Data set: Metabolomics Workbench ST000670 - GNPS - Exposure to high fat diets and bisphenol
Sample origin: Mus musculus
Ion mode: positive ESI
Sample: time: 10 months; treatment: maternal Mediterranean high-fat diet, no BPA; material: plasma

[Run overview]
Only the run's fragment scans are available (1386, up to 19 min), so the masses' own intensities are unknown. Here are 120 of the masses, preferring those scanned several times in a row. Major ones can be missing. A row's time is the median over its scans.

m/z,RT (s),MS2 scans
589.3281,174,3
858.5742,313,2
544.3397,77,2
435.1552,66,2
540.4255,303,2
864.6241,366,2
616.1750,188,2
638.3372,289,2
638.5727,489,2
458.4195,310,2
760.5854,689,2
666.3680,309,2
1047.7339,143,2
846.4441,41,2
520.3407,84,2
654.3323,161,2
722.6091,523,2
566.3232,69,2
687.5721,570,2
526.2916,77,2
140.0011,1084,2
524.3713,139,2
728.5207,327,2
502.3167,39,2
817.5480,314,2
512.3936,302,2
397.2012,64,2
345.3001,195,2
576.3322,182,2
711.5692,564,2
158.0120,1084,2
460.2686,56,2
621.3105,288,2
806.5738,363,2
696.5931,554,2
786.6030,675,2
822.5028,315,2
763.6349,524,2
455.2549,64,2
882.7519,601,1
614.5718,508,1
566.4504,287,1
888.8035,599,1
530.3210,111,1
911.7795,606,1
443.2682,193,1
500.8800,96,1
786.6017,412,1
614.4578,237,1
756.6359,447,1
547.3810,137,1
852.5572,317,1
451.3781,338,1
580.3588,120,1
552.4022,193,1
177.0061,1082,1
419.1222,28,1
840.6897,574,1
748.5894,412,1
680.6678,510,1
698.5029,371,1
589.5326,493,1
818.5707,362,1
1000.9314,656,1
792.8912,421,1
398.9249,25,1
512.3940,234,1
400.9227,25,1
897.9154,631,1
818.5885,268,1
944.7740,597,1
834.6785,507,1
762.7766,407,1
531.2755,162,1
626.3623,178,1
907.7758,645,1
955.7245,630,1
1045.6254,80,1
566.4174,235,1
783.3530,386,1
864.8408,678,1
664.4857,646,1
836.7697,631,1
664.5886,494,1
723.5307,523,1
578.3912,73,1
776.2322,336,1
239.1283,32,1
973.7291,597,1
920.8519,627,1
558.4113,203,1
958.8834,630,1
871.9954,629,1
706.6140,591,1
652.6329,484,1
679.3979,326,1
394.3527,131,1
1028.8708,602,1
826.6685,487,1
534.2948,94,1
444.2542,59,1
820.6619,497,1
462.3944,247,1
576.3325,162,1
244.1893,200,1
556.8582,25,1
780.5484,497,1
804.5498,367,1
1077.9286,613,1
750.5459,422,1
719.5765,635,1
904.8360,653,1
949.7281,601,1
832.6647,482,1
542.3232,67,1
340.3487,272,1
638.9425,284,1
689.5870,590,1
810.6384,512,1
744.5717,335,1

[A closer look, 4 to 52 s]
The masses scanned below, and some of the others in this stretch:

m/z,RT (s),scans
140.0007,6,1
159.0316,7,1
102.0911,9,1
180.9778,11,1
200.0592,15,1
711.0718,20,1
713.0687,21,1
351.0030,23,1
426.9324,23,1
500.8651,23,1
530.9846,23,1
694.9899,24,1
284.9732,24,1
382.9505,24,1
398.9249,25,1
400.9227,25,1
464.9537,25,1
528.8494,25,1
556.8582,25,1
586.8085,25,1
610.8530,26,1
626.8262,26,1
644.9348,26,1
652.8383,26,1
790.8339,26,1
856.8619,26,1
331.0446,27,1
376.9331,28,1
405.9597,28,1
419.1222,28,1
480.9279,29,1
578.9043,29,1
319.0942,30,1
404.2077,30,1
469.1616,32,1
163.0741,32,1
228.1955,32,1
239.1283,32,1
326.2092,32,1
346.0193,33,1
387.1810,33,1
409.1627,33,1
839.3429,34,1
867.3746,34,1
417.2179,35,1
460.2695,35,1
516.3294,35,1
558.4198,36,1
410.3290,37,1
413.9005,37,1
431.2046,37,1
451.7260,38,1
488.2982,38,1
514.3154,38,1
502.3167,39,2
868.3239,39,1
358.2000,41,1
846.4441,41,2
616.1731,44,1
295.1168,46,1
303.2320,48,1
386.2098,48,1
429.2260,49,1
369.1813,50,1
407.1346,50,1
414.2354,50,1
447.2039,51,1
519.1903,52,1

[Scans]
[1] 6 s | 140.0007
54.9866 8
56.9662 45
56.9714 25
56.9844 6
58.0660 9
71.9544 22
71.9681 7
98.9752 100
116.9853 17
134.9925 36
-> Reads as inorganic or metal-containing ion.

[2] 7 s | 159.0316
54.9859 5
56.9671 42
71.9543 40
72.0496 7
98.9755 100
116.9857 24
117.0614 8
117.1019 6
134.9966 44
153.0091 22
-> Reads as inorganic or metal-containing ion.

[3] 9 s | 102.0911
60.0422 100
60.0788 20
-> Best ion formula, uncertain: C5H12NO+. Some main peaks are unassigned, so the spectrum may be mixed.

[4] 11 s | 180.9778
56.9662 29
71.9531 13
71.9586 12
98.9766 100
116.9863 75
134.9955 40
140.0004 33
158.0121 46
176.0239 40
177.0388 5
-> Reads as calcium adduct ion (CaC4H6O4Na+).

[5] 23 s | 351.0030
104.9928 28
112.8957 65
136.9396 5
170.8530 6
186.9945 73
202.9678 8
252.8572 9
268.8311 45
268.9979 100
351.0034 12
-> Reads as salt cluster ion (C8H12O8Na5+).

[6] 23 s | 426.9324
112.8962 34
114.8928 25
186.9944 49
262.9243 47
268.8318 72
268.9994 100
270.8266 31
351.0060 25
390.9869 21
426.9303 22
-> Reads as inorganic or metal-containing ion.

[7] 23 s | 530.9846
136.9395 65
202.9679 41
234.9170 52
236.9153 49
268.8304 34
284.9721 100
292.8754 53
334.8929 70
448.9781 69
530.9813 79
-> Reads as inorganic or metal-containing ion.

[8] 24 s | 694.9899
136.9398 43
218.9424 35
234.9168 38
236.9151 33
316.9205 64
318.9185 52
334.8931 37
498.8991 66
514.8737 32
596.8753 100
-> Reads as inorganic or metal-containing ion.

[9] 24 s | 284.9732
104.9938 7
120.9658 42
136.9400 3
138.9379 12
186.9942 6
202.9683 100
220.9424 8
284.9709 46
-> Reads as inorganic or metal-containing ion.

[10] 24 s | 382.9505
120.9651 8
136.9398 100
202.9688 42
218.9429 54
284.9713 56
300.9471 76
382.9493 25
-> Reads as inorganic or metal-containing ion.

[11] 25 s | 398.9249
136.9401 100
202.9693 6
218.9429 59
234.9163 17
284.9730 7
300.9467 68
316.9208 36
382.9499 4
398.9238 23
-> Reads as inorganic or metal-containing ion.

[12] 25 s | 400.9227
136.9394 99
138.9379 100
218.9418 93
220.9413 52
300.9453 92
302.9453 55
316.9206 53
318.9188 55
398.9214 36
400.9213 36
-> Reads as inorganic or metal-containing ion.

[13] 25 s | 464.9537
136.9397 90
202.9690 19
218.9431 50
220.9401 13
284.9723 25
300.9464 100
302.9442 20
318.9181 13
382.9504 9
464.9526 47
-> Reads as inorganic or metal-containing ion.

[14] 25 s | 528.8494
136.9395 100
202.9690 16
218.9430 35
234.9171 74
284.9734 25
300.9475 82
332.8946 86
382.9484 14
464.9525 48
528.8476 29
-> Reads as inorganic or metal-containing ion.

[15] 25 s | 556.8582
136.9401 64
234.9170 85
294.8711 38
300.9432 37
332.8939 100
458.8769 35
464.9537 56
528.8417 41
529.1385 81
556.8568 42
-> Reads as inorganic or metal-containing ion.

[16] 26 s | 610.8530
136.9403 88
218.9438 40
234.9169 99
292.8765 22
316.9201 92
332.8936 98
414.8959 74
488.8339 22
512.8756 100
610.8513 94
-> Reads as inorganic or metal-containing ion.

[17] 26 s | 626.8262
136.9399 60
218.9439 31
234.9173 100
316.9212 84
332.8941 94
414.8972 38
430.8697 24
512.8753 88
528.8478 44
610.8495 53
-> Reads as inorganic or metal-containing ion.

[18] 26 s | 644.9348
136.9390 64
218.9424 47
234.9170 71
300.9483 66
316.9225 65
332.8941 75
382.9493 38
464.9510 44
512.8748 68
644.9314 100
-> Reads as inorganic or metal-containing ion.

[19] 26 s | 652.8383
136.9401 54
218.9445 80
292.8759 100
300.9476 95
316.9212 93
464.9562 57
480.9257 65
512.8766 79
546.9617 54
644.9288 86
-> Reads as inorganic or metal-containing ion.

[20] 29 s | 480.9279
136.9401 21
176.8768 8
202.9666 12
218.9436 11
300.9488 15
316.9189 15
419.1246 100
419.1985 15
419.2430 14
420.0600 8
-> Reads as inorganic or metal-containing ion.

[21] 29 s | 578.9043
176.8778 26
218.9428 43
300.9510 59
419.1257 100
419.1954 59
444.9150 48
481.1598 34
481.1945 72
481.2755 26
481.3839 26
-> Reads as inorganic or metal-containing ion. This scan alone may not settle the call.

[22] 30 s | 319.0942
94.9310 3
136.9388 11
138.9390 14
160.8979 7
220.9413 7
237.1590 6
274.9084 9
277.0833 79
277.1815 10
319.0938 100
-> Best ion formula, uncertain: C18H16NaO4+.
Annotated peaks:
  277.0833 C16H14NaO3+ (C2H2O lost)
  319.0938 C18H16NaO4+ (precursor)

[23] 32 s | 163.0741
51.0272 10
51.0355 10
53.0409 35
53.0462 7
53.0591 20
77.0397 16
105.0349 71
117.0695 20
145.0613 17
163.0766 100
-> Best ion formula, uncertain: C10H11O2+. Possibly formed in the source.
Annotated peaks:
  77.0397 C6H5+ (C4H6O2 lost)
  105.0349 C7H5O+ (C3H6O lost)
  117.0695 C9H9+ (CH2O2 lost)
  163.0766 C10H11O2+ (precursor)

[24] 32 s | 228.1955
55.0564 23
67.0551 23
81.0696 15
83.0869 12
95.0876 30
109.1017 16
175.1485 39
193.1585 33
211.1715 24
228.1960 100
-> Composition C13H26NO2+; not identified further. Class: Fatty Acyls. This scan alone may not settle the call.
Annotated peaks:
  67.0551 C5H7+
  81.0696 C6H9+
  83.0869 C6H11+
  109.1017 C8H13+
  175.1485 C13H19+ (2 H2O + NH3 lost)
  193.1585 C13H21O+ (H2O + NH3 lost)
  228.1960 C13H26NO2+ (precursor)

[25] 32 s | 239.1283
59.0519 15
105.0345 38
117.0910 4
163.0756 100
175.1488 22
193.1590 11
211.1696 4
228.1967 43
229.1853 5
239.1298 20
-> Likely formula C13H18O4 ([M+H]+, ion C13H19O4+).
Annotated peaks:
  105.0345 C7H5O+
  117.0910 C6H13O2+
  163.0756 C10H11O2+ (C3H8O2 lost)
  239.1298 C13H19O4+ (precursor)
Ranked candidates for C13H18O4 [M+H]+:
  1-(2-hydroxypropoxy)propan-2-yl benzoate, CC(O)COCC(C)OC(=O)c1ccccc1 9%
  3-(3-hydroxypropoxy)propyl benzoate, O=C(OCCCOCCCO)c1ccccc1 4%
  none of these 87%

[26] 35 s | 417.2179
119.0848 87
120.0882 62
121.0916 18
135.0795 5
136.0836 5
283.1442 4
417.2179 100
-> Candidate ion formulas, none certain: C26H29N2O3+ 0.59. Top candidate: [M+H]+ of C26H28N2O3. If C26H29N2O3+: peaks explained: 283.1442 C17H19N2O2+, 135.0795 C9H11O+, 119.0848 C9H11+. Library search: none.

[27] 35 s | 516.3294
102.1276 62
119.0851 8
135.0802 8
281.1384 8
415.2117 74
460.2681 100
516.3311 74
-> Precursor loses C4H8 to 460.2681. Low-mass fragments fit 102.1276 C6H16N+. Candidate ion formulas, none certain: C25H46N3O8+ 0.09. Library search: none.

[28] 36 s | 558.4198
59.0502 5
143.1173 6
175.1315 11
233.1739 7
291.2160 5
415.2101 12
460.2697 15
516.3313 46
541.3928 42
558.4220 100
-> Best ion formula, uncertain: C27H60NO10+.

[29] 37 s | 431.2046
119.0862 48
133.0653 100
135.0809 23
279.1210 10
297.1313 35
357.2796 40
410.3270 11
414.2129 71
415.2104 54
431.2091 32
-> Likely formula C24H30O7 ([M+H]+, ion C24H31O7+). This scan alone may not settle the call.
Annotated peaks:
  119.0862 C9H11+
  133.0653 C9H9O+
  135.0809 C9H11O+
  279.1210 C15H19O5+
  297.1313 C15H21O6+
  431.2091 C24H31O7+ (precursor)

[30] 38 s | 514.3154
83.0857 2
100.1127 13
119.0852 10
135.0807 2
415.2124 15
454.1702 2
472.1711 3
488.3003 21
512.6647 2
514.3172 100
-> Low-mass fragments fit 100.1127 C6H14N+, 83.0857 C6H11+. Candidate ion formulas, none certain: C23H49NO9P+ 0.22. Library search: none.

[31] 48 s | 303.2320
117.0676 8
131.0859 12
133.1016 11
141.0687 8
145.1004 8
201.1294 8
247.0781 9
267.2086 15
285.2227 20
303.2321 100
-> Composition C20H31O2+; not identified further.
Annotated peaks:
  131.0859 C10H11+
  133.1016 C10H13+
  141.0687 C11H9+
  145.1004 C11H13+
  201.1294 C14H17O+
  285.2227 C20H29O+ (H2O lost)
  303.2321 C20H31O2+ (precursor)

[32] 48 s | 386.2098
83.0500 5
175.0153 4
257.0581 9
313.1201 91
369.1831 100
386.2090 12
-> Best ion formula, uncertain: C19H33NO5P+.
Annotated peaks:
  83.0500 C5H7O+
  175.0153 C6H8O4P+
  257.0581 C11H14O5P+
  313.1201 C15H22O5P+ (C4H11N lost)
  369.1831 C19H30O5P+ (NH3 lost)
  386.2090 C19H33NO5P+ (precursor)

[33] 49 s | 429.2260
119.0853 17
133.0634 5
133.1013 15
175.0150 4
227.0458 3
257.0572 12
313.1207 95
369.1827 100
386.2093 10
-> Low-mass fragments fit 133.1013 C10H13+. Formula: undetermined. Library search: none.

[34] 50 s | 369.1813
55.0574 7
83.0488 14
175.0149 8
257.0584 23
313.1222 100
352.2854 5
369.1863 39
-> Best ion formula, uncertain: C21H25N2O4+. This scan alone may not settle the call. Some main peaks are unassigned, so the spectrum may be mixed.

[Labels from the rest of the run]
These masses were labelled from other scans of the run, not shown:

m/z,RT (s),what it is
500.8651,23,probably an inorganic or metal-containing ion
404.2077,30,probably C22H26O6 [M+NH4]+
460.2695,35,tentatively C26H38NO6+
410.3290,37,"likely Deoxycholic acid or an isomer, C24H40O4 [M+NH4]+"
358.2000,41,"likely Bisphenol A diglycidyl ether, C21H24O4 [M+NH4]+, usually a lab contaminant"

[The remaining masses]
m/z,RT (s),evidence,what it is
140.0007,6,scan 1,probably an inorganic or metal-containing ion
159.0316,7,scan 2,probably an inorganic or metal-containing ion
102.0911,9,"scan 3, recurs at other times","tentatively C5H12NO+ (the spectrum may be mixed) (perhaps background, or a peak's tail)"
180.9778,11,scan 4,probably a calcium adduct ion
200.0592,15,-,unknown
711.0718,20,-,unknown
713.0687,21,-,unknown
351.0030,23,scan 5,probably a salt cluster ion
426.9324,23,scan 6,probably an inorganic or metal-containing ion
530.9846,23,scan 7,probably an inorganic or metal-containing ion
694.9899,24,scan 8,probably an inorganic or metal-containing ion
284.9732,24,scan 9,probably an inorganic or metal-containing ion
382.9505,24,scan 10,probably an inorganic or metal-containing ion
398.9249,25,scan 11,probably an inorganic or metal-containing ion
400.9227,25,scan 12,probably an inorganic or metal-containing ion
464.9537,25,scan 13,probably an inorganic or metal-containing ion
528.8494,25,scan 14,probably an inorganic or metal-containing ion
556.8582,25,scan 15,probably an inorganic or metal-containing ion
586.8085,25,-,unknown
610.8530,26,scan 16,probably an inorganic or metal-containing ion
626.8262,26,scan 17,probably an inorganic or metal-containing ion
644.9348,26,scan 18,probably an inorganic or metal-containing ion
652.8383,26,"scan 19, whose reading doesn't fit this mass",unknown
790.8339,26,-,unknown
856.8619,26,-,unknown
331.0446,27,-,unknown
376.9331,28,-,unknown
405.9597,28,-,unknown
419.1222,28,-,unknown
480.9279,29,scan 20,probably an inorganic or metal-containing ion
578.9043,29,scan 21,probably an inorganic or metal-containing ion
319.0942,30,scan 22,tentatively C18H16NaO4+
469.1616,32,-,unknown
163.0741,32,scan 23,tentatively C10H11O2+
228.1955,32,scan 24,probably C13H26NO2+
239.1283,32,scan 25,probably C13H18O4 [M+H]+
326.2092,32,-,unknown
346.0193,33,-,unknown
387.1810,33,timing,probably [M+H]+ of the molecule that gives 404.2077 (C22H26O6)
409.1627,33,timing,probably [M+Na]+ of the molecule that gives 404.2077 (C22H26O6)
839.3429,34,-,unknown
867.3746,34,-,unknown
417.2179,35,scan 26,unknown
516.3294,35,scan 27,unknown
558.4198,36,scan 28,tentatively C27H60NO10+
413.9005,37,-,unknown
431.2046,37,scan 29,probably C24H30O7 [M+H]+
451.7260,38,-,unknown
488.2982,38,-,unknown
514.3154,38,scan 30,unknown
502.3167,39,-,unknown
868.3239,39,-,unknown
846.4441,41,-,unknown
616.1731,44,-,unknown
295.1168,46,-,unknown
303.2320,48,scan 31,C20H31O2+
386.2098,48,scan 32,tentatively C19H33NO5P+
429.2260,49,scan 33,unknown
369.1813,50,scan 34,tentatively C21H25N2O4+ (the spectrum may be mixed)
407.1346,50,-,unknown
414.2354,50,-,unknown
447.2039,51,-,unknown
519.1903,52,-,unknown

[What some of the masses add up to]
- At 30 s, 3 masses probably come from one molecule, C22H26O6: 404.2077 [M+NH4]+, 387.1810 [M+H]+ and 409.1627 [M+Na]+.